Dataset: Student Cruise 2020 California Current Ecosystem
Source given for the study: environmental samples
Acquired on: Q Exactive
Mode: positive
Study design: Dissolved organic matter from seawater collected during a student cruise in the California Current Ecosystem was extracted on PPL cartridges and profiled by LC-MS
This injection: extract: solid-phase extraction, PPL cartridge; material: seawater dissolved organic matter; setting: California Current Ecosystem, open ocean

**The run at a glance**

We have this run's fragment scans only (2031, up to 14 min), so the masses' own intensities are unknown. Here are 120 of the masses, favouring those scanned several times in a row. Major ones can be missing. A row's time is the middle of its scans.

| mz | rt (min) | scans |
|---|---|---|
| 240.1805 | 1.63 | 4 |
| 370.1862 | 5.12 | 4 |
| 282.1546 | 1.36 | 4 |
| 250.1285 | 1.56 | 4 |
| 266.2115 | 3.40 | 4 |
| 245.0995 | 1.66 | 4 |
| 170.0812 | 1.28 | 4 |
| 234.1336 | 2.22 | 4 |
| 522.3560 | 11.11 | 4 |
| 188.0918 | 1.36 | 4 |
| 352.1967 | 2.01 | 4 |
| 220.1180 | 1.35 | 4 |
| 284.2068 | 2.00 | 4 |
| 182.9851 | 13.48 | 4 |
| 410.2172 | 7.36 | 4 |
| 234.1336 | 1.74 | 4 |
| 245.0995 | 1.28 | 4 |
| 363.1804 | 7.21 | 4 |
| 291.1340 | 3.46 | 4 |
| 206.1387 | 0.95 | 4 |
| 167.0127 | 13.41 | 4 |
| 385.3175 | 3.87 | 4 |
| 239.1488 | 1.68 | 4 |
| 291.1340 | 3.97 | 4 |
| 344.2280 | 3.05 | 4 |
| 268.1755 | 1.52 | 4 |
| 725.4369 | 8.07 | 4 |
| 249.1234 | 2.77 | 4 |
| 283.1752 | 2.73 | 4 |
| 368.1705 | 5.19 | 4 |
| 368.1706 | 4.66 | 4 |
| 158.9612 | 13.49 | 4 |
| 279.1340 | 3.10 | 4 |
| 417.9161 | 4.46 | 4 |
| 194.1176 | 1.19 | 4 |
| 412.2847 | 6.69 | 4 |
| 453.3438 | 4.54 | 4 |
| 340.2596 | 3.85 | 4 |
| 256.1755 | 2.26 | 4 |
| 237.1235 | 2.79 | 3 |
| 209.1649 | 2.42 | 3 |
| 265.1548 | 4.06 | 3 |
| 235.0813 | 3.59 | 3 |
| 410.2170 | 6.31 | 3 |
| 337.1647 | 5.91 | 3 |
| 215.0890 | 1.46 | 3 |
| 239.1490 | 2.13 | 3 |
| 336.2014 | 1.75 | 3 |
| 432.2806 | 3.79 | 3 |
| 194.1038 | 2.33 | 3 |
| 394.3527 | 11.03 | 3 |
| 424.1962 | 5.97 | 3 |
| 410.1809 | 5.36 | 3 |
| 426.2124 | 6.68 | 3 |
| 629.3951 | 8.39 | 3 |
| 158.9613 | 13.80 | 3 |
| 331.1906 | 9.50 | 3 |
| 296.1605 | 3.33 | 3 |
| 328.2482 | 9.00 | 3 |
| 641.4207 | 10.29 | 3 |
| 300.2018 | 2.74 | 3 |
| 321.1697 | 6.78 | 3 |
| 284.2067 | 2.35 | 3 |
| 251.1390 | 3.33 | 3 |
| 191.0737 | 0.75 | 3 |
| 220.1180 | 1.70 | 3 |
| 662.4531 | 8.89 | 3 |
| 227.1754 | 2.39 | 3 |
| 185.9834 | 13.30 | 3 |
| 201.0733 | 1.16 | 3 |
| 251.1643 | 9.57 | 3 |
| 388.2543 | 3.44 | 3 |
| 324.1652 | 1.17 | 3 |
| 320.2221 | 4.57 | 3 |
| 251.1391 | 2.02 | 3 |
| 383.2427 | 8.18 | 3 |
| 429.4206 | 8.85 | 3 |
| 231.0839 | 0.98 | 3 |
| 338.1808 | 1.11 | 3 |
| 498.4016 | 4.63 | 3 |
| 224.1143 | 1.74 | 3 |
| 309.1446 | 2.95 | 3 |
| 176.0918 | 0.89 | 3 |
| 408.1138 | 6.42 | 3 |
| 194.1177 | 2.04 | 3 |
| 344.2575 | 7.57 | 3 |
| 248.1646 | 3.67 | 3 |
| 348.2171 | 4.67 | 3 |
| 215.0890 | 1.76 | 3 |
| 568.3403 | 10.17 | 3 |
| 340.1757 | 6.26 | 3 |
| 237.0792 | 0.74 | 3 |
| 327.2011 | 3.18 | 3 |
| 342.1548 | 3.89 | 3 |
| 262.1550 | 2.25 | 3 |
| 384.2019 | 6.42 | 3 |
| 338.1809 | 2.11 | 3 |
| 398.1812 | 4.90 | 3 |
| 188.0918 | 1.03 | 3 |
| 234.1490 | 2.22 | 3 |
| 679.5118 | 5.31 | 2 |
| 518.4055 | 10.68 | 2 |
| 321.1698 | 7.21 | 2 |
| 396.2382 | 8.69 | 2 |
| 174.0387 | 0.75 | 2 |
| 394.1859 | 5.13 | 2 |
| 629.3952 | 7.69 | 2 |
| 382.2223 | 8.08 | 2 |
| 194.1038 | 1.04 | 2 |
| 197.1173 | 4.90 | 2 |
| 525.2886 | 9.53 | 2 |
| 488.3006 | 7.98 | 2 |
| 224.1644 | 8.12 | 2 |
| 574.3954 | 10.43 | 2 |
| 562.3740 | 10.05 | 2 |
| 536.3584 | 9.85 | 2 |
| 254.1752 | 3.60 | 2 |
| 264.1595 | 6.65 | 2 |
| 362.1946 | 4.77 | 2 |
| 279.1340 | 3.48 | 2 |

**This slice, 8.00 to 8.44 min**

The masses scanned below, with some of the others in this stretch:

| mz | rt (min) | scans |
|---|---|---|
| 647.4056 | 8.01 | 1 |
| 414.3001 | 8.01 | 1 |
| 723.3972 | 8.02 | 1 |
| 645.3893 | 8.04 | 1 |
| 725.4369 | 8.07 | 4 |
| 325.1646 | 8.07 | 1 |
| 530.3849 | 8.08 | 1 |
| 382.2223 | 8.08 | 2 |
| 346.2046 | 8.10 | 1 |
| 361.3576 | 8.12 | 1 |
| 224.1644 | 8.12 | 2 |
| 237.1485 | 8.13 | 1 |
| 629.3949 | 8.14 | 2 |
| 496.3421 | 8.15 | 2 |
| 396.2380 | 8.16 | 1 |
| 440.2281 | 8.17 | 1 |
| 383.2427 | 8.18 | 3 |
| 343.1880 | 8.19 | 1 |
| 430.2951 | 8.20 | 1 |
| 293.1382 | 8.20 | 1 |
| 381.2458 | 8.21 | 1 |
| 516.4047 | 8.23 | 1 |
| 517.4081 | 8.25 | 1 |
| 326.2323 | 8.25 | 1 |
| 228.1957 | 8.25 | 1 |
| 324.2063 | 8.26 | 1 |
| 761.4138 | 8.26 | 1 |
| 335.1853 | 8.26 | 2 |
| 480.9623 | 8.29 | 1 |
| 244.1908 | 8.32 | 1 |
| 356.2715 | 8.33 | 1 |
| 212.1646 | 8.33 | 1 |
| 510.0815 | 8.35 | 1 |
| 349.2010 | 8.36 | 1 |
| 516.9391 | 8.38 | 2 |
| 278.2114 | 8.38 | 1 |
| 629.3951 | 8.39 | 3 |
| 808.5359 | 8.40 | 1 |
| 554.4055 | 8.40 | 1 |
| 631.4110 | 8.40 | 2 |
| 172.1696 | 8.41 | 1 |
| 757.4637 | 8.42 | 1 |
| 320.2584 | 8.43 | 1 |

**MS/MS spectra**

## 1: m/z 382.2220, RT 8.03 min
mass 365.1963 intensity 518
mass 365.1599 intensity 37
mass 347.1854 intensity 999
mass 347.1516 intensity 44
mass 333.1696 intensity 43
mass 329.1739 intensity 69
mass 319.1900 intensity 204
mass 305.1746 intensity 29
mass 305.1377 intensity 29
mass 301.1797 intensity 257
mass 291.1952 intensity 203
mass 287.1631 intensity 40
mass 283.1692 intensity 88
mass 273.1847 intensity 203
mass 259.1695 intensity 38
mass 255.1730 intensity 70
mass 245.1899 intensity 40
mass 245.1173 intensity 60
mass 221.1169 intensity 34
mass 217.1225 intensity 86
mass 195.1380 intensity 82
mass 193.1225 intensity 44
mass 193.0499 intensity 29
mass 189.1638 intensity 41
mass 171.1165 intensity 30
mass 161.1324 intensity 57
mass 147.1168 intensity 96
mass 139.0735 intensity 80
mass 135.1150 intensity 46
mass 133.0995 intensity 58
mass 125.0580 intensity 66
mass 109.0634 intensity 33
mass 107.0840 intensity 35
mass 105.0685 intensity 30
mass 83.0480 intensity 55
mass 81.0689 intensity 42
Likely formula C20H28O6 ([M+NH4]+, ion C20H32NO6+).
Assigned peaks:
- 147.1168 C11H15+
- 161.1324 C12H17+
- 189.1638 C14H21+
- 193.1225 C12H17O2+
- 195.1380 C12H19O2+
- 217.1225 C14H17O2+
- 333.1696 C19H25O5+
- 347.1854 C20H27O5+ loss of H2O + NH3
- 365.1963 C20H29O6+ loss of NH3

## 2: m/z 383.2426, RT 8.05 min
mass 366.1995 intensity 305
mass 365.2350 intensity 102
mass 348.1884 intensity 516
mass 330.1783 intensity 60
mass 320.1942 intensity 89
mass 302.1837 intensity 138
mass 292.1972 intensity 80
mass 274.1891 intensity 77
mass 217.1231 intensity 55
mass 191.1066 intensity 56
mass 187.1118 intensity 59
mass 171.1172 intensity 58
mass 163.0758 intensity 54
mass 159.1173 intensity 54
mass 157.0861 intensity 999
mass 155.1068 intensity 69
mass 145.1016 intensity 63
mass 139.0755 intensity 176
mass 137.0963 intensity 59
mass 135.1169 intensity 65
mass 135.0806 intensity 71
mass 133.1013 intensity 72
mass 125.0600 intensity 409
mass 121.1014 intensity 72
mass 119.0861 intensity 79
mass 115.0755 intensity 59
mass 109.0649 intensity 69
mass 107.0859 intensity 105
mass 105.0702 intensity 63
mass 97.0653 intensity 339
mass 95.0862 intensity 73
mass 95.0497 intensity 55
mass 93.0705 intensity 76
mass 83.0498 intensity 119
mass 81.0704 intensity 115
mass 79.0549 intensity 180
Likely formula C21H34O6 ([M+H]+, ion C21H35O6+).
Assigned peaks:
- 79.0549 C6H7+
- 81.0704 C6H9+
- 83.0498 C5H7O+
- 93.0705 C7H9+
- 95.0497 C6H7O+
- 95.0862 C7H11+
- 97.0653 C6H9O+
- 105.0702 C8H9+
- 107.0859 C8H11+
- 109.0649 C7H9O+
- 115.0755 C6H11O2+
- 119.0861 C9H11+
- 121.1014 C9H13+
- 125.0600 C7H9O2+
- 135.0806 C9H11O+
- 135.1169 C10H15+
- 137.0963 C9H13O+
- 139.0755 C8H11O2+
- 145.1016 C11H13+
- 155.1068 C9H15O2+
- 157.0861 C8H13O3+
- 159.1173 C12H15+
- 163.0758 C10H11O2+
- 171.1172 C13H15+
- 187.1118 C13H15O+
- 191.1066 C12H15O2+

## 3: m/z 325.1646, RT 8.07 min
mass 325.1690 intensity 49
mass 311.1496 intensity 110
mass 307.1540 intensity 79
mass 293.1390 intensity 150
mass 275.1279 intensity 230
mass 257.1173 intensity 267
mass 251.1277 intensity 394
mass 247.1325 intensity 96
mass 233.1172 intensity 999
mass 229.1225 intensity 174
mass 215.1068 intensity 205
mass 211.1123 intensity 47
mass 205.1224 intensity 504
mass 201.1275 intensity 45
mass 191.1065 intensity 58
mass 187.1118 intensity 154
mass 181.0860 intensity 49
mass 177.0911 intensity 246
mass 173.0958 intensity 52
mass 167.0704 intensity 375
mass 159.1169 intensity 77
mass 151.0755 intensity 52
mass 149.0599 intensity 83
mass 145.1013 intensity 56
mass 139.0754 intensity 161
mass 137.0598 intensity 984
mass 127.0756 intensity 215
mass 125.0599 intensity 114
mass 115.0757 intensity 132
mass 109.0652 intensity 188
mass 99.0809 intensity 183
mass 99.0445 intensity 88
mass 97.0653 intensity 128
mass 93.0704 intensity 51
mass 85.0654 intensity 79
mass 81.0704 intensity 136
Likely formula C17H24O6 ([M+H]+, ion C17H25O6+).
Assigned peaks:
- 81.0704 C6H9+
- 85.0654 C5H9O+
- 93.0704 C7H9+
- 97.0653 C6H9O+
- 99.0445 C5H7O2+
- 99.0809 C6H11O+
- 109.0652 C7H9O+
- 115.0757 C6H11O2+
- 125.0599 C7H9O2+
- 127.0756 C7H11O2+
- 137.0598 C8H9O2+
- 139.0754 C8H11O2+
- 145.1013 C11H13+
- 149.0599 C9H9O2+
- 151.0755 C9H11O2+
- 159.1169 C12H15+
- 167.0704 C9H11O3+
- 173.0958 C12H13O+
- 177.0911 C11H13O2+
- 181.0860 C10H13O3+
- 187.1118 C13H15O+
- 191.1065 C12H15O2+
- 201.1275 C14H17O+
- 205.1224 C13H17O2+
- 211.1123 C15H15O+
- 215.1068 C14H15O2+
- 229.1225 C15H17O2+
- 233.1172 C14H17O3+ loss of C3H8O3
- 251.1277 C14H19O4+ loss of C3H6O2
- 257.1173 C16H17O3+
- 275.1279 C16H19O4+
- 293.1390 C16H21O5+ loss of CH4O
- 307.1540 C17H23O5+ loss of H2O
- 311.1496 C16H23O6+ loss of CH2
- 325.1690 precursor

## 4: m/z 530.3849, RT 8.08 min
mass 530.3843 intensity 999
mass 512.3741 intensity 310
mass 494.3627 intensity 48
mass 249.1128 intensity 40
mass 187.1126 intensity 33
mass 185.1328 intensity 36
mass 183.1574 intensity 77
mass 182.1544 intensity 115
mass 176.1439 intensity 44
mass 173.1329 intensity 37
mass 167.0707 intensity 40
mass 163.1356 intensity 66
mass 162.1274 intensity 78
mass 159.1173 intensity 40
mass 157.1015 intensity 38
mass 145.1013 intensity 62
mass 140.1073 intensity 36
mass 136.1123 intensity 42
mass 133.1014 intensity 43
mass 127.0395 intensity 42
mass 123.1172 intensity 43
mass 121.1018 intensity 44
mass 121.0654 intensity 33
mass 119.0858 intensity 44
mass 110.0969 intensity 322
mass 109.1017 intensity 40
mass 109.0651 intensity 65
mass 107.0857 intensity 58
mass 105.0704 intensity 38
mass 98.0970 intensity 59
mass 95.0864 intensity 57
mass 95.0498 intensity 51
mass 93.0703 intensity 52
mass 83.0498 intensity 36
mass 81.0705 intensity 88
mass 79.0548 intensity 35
The ion is C32H52NO5+.
Assigned peaks:
- 79.0548 C6H7+
- 81.0705 C6H9+
- 83.0498 C5H7O+
- 93.0703 C7H9+
- 95.0498 C6H7O+
- 95.0864 C7H11+
- 98.0970 C6H12N+
- 105.0704 C8H9+
- 107.0857 C8H11+
- 109.0651 C7H9O+
- 109.1017 C8H13+
- 110.0969 C7H12N+
- 119.0858 C9H11+
- 121.0654 C8H9O+
- 121.1018 C9H13+
- 123.1172 C9H15+
- 127.0395 C6H7O3+
- 136.1123 C9H14N+
- 140.1073 C8H14NO+
- 145.1013 C11H13+
- 157.1015 C12H13+
- 159.1173 C12H15+
- 162.1274 C11H16N+
- 163.1356 C11H17N+•
- 167.0707 C9H11O3+
- 173.1329 C13H17+
- 176.1439 C12H18N+
- 182.1544 C11H20NO+
- 185.1328 C14H17+
- 187.1126 C13H15O+
- 249.1128 C14H17O4+
- 512.3741 C32H50NO4+ loss of H2O
- 530.3843 precursor

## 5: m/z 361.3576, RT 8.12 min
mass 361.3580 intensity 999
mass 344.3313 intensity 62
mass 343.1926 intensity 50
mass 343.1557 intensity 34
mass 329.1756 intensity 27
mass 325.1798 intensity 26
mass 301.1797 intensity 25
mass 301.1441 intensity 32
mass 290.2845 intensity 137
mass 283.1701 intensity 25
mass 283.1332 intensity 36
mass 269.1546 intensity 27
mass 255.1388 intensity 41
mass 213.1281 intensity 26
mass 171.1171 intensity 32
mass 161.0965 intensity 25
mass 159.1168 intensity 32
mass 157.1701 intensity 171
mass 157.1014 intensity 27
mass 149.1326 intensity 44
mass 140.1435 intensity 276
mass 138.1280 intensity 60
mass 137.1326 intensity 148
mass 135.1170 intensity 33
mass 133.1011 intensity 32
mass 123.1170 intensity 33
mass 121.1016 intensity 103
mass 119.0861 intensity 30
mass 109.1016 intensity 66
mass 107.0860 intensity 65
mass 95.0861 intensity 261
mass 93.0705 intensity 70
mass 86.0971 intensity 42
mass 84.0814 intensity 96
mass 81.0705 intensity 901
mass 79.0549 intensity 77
Likely formula C24H44N2 ([M+H]+, ion C24H45N2+).
Chance of each structure for C24H44N2 [M+H]+:
- CC(C)=CCCC(C)=CCCC(C)=CCN(CC=C(C)C)CCCCN (in silico): 0.21
- not listed: 0.79
Assigned peaks:
- 79.0549 C6H7+
- 81.0705 C6H9+
- 84.0814 C5H10N+
- 86.0971 C5H12N+
- 93.0705 C7H9+
- 95.0861 C7H11+
- 107.0860 C8H11+
- 109.1016 C8H13+
- 121.1016 C9H13+
- 137.1326 C10H17+
- 138.1280 C9H16N+
- 140.1435 C9H18N+
- 149.1326 C11H17+
- 157.1701 C9H21N2+
- 290.2845 C20H36N+ loss of C4H9N
- 344.3313 C24H42N+ loss of NH3
- 361.3580 precursor

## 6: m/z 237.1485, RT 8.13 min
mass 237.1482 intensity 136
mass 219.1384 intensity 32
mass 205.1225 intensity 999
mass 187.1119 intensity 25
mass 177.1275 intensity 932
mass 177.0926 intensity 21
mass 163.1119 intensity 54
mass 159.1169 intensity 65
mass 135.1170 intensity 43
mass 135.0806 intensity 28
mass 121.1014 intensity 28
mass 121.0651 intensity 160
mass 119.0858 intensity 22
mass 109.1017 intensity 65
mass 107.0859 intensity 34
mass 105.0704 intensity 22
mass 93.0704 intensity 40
The ion is C14H21O3+.
Assigned peaks:
- 93.0704 C7H9+
- 109.1017 C8H13+
- 121.0651 C8H9O+
- 135.1170 C10H15+
- 159.1169 C12H15+ loss of C2H6O3
- 163.1119 C11H15O+ loss of C3H6O2
- 177.1275 C12H17O+ loss of C2H4O2
- 205.1225 C13H17O2+ loss of CH4O
- 237.1482 precursor

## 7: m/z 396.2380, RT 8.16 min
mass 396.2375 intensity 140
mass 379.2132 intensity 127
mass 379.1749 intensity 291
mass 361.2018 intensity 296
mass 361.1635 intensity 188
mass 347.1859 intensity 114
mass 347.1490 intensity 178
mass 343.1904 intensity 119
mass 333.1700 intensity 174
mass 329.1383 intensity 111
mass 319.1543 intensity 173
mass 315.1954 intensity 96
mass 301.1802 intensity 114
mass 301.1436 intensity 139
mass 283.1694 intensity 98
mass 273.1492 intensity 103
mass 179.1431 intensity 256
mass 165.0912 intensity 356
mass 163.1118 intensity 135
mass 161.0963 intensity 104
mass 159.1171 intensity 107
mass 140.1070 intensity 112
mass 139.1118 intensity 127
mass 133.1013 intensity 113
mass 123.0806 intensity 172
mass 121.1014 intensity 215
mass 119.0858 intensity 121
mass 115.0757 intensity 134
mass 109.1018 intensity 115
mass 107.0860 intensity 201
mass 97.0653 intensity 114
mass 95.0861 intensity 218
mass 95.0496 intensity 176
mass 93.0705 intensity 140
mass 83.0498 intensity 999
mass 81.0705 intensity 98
The ion is C21H34NO6+.
Assigned peaks:
- 81.0705 C6H9+
- 83.0498 C5H7O+
- 93.0705 C7H9+
- 95.0496 C6H7O+
- 95.0861 C7H11+
- 97.0653 C6H9O+
- 107.0860 C8H11+
- 109.1018 C8H13+
- 115.0757 C6H11O2+
- 119.0858 C9H11+
- 121.1014 C9H13+
- 123.0806 C8H11O+
- 139.1118 C9H15O+
- 140.1070 C8H14NO+
- 159.1171 C12H15+
- 161.0963 C11H13O+
- 163.1118 C11H15O+
- 165.0912 C10H13O2+
- 179.1431 C12H19O+
- 283.1694 C19H23O2+
- 301.1436 C18H21O4+
- 301.1802 C19H25O3+
- 319.1543 C18H23O5+
- 333.1700 C19H25O5+
- 343.1904 C21H27O4+ loss of 2 H2O + NH3
- 347.1859 C20H27O5+
- 361.2018 C21H29O5+ loss of H2O + NH3
- 379.2132 C21H31O6+ loss of NH3
- 396.2375 precursor

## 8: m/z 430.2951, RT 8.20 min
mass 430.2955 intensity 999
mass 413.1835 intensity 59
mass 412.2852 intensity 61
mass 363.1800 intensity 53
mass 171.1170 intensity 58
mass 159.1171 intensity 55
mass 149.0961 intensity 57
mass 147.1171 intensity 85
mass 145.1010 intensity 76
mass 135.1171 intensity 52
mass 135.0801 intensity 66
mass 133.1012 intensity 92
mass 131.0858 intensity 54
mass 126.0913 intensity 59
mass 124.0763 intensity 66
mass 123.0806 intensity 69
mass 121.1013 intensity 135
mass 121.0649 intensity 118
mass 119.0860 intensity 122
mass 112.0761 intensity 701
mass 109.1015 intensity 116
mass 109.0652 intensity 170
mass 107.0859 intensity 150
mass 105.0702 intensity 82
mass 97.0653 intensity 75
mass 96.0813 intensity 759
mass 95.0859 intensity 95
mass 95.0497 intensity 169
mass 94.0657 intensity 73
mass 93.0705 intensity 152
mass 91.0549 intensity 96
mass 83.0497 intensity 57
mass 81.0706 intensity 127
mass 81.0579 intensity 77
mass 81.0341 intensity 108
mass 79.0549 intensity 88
The ion is C26H40NO4+.
Assigned peaks:
- 79.0549 C6H7+
- 81.0341 C5H5O+
- 81.0706 C6H9+
- 83.0497 C5H7O+
- 91.0549 C7H7+
- 93.0705 C7H9+
- 94.0657 C6H8N+
- 95.0497 C6H7O+
- 95.0859 C7H11+
- 96.0813 C6H10N+
- 97.0653 C6H9O+
- 105.0702 C8H9+
- 107.0859 C8H11+
- 109.0652 C7H9O+
- 109.1015 C8H13+
- 112.0761 C6H10NO+
- 119.0860 C9H11+
- 121.0649 C8H9O+
- 121.1013 C9H13+
- 123.0806 C8H11O+
- 124.0763 C7H10NO+
- 126.0913 C7H12NO+
- 131.0858 C10H11+
- 135.0801 C9H11O+
- 135.1171 C10H15+
- 145.1010 C11H13+
- 147.1171 C11H15+
- 149.0961 C10H13O+
- 159.1171 C12H15+
- 171.1170 C13H15+
- 412.2852 C26H38NO3+ loss of H2O
- 430.2955 precursor

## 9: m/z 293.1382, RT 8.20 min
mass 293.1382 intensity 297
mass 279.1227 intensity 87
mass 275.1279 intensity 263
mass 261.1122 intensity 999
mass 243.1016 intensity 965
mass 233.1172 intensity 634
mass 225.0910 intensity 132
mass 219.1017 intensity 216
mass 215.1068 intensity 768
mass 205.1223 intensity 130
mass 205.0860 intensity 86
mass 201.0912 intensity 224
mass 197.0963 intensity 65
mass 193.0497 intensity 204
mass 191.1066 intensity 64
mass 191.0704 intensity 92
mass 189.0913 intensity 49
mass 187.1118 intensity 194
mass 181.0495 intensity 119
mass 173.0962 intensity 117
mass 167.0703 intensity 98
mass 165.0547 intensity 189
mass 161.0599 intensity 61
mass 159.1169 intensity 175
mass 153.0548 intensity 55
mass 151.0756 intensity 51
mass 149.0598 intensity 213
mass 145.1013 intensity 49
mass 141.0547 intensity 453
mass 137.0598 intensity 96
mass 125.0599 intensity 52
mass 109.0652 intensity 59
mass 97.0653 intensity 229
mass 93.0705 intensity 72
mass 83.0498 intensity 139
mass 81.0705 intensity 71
The ion is C16H21O5+.
Assigned peaks:
- 81.0705 C6H9+
- 83.0498 C5H7O+
- 93.0705 C7H9+
- 97.0653 C6H9O+
- 109.0652 C7H9O+
- 125.0599 C7H9O2+
- 137.0598 C8H9O2+
- 141.0547 C7H9O3+
- 145.1013 C11H13+
- 149.0598 C9H9O2+
- 151.0756 C9H11O2+
- 153.0548 C8H9O3+
- 159.1169 C12H15+
- 161.0599 C10H9O2+
- 165.0547 C9H9O3+
- 167.0703 C9H11O3+
- 173.0962 C12H13O+
- 181.0495 C9H9O4+
- 187.1118 C13H15O+
- 189.0913 C12H13O2+
- 191.0704 C11H11O3+
- 191.1066 C12H15O2+
- 193.0497 C10H9O4+
- 197.0963 C14H13O+
- 201.0912 C13H13O2+ loss of C3H8O3
- 205.0860 C12H13O3+ loss of C4H8O2
- 205.1223 C13H17O2+ loss of C3H4O3
- 215.1068 C14H15O2+ loss of C2H6O3
- 219.1017 C13H15O3+ loss of C3H6O2
- 225.0910 C15H13O2+
- 233.1172 C14H17O3+ loss of C2H4O2
- 243.1016 C15H15O3+
- 261.1122 C15H17O4+ loss of CH4O
- 275.1279 C16H19O4+ loss of H2O
- 279.1227 C15H19O5+ loss of CH2
- 293.1382 precursor

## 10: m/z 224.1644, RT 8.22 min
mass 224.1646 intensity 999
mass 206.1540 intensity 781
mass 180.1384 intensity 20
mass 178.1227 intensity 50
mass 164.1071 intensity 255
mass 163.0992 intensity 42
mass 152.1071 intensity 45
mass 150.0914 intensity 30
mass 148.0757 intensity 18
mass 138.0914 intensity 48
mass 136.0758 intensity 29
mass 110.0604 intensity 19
Likely formula C13H21NO2 ([M+H]+, ion C13H22NO2+).
Assigned peaks:
- 138.0914 C8H12NO+ loss of C5H10O
- 152.1071 C9H14NO+ loss of C4H8O
- 164.1071 C10H14NO+ loss of C3H8O
- 178.1227 C11H16NO+ loss of C2H6O
- 206.1540 C13H20NO+ loss of H2O
- 224.1646 precursor

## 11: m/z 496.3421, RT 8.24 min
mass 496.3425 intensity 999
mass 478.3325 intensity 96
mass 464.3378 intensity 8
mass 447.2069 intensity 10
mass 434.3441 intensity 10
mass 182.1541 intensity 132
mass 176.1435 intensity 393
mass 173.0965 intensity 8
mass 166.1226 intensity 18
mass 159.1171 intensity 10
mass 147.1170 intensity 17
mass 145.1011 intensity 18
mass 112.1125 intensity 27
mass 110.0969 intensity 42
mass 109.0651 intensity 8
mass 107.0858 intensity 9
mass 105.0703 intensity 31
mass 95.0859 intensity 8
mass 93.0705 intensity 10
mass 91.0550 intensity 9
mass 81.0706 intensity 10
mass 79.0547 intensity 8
The ion is C31H46NO4+.
Assigned peaks:
- 105.0703 C8H9+
- 110.0969 C7H12N+
- 112.1125 C7H14N+
- 145.1011 C11H13+
- 147.1170 C11H15+
- 166.1226 C10H16NO+
- 176.1435 C12H18N+
- 182.1541 C11H20NO+
- 478.3325 C31H44NO3+ loss of H2O
- 496.3425 precursor

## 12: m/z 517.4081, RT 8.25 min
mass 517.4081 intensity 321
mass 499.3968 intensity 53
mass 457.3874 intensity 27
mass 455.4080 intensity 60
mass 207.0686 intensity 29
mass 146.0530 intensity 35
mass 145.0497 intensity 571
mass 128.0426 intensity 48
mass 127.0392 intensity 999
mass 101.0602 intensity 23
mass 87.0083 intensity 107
Fragments with one fitting formula: 127.0392 C6H7O3+, 87.0083 C3H3O3+. Formula: undetermined. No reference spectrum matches.

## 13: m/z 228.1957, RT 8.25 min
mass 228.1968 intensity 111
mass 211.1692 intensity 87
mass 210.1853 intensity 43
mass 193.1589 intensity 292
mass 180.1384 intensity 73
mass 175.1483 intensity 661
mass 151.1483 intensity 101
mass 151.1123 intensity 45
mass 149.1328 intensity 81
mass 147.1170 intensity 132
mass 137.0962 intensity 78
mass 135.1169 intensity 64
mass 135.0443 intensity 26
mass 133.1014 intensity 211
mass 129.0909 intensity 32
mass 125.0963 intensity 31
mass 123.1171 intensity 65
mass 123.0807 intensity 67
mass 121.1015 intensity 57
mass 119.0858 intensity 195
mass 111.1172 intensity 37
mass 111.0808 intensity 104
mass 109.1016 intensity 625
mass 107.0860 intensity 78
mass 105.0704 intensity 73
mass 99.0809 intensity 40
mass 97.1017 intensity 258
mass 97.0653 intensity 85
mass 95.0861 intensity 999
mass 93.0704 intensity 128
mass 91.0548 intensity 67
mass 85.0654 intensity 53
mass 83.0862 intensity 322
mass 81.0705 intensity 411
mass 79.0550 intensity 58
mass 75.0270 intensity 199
The ion is C13H26NO2+. Likely class: Fatty Acyls.
Assigned peaks:
- 79.0550 C6H7+
- 81.0705 C6H9+
- 83.0862 C6H11+
- 85.0654 C5H9O+
- 91.0548 C7H7+
- 93.0704 C7H9+
- 95.0861 C7H11+
- 97.0653 C6H9O+
- 97.1017 C7H13+
- 99.0809 C6H11O+
- 105.0704 C8H9+
- 107.0860 C8H11+
- 109.1016 C8H13+
- 111.0808 C7H11O+
- 119.0858 C9H11+
- 121.1015 C9H13+
- 123.0807 C8H11O+
- 123.1171 C9H15+
- 135.1169 C10H15+
- 147.1170 C11H15+
- 149.1328 C11H17+
- 151.1123 C10H15O+
- 151.1483 C11H19+ loss of C2H7NO2
- 175.1483 C13H19+ loss of 2 H2O + NH3
- 180.1384 C11H18NO+
- 193.1589 C13H21O+ loss of H2O + NH3
- 210.1853 C13H24NO+ loss of H2O
- 211.1692 C13H23O2+ loss of NH3
- 228.1968 precursor

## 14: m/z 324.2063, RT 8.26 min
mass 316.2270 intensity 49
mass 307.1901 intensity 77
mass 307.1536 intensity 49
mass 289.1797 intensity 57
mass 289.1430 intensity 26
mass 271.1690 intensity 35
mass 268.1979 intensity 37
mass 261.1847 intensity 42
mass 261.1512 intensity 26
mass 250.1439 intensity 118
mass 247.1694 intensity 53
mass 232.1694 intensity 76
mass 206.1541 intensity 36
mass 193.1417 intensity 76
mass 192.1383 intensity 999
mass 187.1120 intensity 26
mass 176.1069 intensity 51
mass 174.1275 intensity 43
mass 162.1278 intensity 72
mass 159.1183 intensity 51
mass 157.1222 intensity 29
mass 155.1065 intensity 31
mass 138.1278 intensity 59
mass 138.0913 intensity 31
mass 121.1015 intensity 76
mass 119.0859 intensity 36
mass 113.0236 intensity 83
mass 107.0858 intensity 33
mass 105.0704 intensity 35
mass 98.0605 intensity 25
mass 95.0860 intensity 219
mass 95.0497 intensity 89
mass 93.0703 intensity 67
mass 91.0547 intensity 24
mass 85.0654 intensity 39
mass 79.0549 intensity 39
Fragments with one fitting formula: 162.1278 C11H16N+, 138.1278 C9H16N+, 121.1015 C9H13+, 113.0236 C5H5O3+, 95.0860 C7H11+, 95.0497 C6H7O+, 93.0703 C7H9+. Candidate ion formulas, none certain: C20H26N3O+ 0.10. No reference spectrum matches.

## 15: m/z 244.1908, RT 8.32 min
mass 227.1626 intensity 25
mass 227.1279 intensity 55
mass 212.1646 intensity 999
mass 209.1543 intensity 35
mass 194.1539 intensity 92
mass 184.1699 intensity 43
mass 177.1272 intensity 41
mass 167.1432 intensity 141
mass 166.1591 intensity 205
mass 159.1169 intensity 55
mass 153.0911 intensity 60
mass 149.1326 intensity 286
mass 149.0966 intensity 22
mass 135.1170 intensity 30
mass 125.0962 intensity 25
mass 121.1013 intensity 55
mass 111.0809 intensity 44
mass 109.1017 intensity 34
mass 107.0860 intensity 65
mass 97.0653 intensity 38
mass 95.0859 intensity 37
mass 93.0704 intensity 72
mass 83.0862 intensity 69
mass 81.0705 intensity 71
Likely formula C13H25NO3 ([M+H]+, ion C13H26NO3+). Likely class: Fatty Acyls.
Assigned peaks:
- 81.0705 C6H9+
- 83.0862 C6H11+
- 93.0704 C7H9+
- 107.0860 C8H11+
- 111.0809 C7H11O+
- 121.1013 C9H13+
- 149.1326 C11H17+
- 159.1169 C12H15+
- 166.1591 C11H20N+ loss of C2H6O3
- 167.1432 C11H19O+ loss of C2H7NO2
- 177.1272 C12H17O+
- 184.1699 C11H22NO+ loss of C2H4O2
- 194.1539 C12H20NO+
- 212.1646 C12H22NO2+ loss of CH4O

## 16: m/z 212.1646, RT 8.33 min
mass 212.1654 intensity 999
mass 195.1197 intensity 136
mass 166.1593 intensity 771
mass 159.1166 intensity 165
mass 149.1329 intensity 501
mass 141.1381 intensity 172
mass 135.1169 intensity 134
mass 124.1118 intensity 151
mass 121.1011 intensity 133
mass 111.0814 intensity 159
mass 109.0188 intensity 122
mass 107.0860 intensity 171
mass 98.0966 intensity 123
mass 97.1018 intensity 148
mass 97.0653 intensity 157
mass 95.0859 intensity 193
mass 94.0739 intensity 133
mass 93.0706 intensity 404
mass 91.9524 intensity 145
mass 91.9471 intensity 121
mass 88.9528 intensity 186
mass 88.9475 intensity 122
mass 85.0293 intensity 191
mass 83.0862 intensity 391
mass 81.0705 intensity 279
The ion is C12H22NO2+.
Assigned peaks:
- 81.0705 C6H9+
- 83.0862 C6H11+
- 85.0293 C4H5O2+
- 93.0706 C7H9+
- 95.0859 C7H11+
- 97.0653 C6H9O+
- 97.1018 C7H13+
- 98.0966 C6H12N+
- 107.0860 C8H11+
- 111.0814 C7H11O+
- 121.1011 C9H13+ loss of C3H9NO2
- 124.1118 C8H14N+ loss of C4H8O2
- 135.1169 C10H15+ loss of C2H7NO2
- 149.1329 C11H17+ loss of CH5NO2
- 159.1166 C12H15+ loss of 2 H2O + NH3
- 166.1593 C11H20N+ loss of CH2O2
- 212.1654 precursor

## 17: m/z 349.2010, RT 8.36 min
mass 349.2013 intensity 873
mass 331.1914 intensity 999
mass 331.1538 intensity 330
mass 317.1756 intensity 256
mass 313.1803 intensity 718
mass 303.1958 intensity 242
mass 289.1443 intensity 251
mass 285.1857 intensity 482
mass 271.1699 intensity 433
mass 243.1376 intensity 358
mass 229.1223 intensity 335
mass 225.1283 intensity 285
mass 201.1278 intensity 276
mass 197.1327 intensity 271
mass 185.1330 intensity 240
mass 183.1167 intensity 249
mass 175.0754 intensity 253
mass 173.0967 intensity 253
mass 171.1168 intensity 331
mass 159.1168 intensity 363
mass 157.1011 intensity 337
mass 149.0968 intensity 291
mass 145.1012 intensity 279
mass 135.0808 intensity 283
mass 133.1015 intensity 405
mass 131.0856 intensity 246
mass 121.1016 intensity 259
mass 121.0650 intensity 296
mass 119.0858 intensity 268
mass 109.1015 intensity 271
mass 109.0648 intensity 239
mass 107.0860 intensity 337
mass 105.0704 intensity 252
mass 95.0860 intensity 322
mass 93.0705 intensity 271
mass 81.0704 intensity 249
Likely formula C20H28O5 ([M+H]+, ion C20H29O5+).
Assigned peaks:
- 81.0704 C6H9+
- 93.0705 C7H9+
- 95.0860 C7H11+
- 105.0704 C8H9+
- 107.0860 C8H11+
- 109.0648 C7H9O+
- 109.1015 C8H13+
- 119.0858 C9H11+
- 121.0650 C8H9O+
- 121.1016 C9H13+
- 131.0856 C10H11+
- 135.0808 C9H11O+
- 145.1012 C11H13+
- 149.0968 C10H13O+
- 157.1011 C12H13+
- 159.1168 C12H15+
- 171.1168 C13H15+
- 173.0967 C12H13O+
- 175.0754 C11H11O2+
- 183.1167 C14H15+
- 185.1330 C14H17+
- 197.1327 C15H17+
- 201.1278 C14H17O+
- 229.1223 C15H17O2+
- 271.1699 C18H23O2+ loss of C2H6O3
- 285.1857 C19H25O2+ loss of CH2O2 + H2O
- 289.1443 C17H21O4+ loss of C3H8O
- 303.1958 C19H27O3+ loss of CH2O2
- 313.1803 C20H25O3+ loss of 2 H2O
- 317.1756 C19H25O4+ loss of CH4O
- 331.1914 C20H27O4+ loss of H2O
- 349.2013 precursor

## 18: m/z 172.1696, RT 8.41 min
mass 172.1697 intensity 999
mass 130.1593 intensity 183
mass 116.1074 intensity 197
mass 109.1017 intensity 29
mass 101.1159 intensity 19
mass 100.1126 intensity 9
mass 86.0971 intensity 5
Likely formula C10H21NO ([M+H]+, ion C10H22NO+). Likely class: Carboxylic acids and derivatives.
Chance of each structure for C10H21NO [M+H]+:
- N,N-Dibutylacetamide, CCCCN(CCCC)C(C)=O: 0.17
- not listed: 0.83
Assigned peaks:
- 100.1126 C6H14N+ loss of C4H8O
- 109.1017 C8H13+
- 116.1074 C6H14NO+ loss of C4H8
- 130.1593 C8H20N+ loss of C2H2O
- 172.1697 precursor

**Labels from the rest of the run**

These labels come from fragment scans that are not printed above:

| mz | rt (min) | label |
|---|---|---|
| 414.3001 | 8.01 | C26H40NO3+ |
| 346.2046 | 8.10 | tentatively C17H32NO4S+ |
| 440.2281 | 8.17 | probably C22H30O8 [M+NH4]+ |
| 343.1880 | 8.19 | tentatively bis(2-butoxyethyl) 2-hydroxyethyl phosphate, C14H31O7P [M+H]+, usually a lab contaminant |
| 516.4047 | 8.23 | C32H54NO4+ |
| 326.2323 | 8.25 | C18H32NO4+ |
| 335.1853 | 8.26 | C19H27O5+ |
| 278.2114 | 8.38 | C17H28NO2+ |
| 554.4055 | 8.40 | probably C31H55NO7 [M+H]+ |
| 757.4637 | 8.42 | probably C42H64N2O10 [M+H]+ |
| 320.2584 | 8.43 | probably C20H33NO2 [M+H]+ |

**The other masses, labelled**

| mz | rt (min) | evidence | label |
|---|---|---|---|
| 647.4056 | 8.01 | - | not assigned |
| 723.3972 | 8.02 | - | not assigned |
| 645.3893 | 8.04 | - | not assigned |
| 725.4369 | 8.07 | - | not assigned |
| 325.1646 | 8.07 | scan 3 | probably C17H24O6 [M+H]+ |
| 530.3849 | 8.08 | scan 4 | C32H52NO5+ |
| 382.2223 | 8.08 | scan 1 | probably C20H28O6 [M+NH4]+ |
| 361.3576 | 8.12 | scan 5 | probably C24H44N2 [M+H]+ |
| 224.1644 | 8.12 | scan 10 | probably C13H21NO2 [M+H]+ |
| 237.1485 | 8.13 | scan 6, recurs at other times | C14H21O3+ (perhaps background, or a peak's tail) |
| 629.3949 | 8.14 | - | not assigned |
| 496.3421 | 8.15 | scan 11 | C31H46NO4+ |
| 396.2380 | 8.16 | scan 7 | C21H34NO6+ |
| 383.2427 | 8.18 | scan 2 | probably C21H34O6 [M+H]+ |
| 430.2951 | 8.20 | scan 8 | C26H40NO4+ |
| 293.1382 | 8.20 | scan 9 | C16H21O5+ |
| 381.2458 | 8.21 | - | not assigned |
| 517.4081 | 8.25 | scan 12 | not assigned |
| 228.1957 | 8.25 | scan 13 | C13H26NO2+ |
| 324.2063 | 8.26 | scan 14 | not assigned |
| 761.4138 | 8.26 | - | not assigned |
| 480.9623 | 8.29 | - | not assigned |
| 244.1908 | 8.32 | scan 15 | probably C13H25NO3 [M+H]+ |
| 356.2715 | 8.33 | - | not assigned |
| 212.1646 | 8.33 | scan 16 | C12H22NO2+ |
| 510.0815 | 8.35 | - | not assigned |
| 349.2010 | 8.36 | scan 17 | probably C20H28O5 [M+H]+ |
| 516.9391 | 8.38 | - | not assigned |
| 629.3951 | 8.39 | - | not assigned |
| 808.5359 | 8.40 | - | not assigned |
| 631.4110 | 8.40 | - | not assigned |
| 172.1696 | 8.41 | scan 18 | probably C10H21NO [M+H]+ |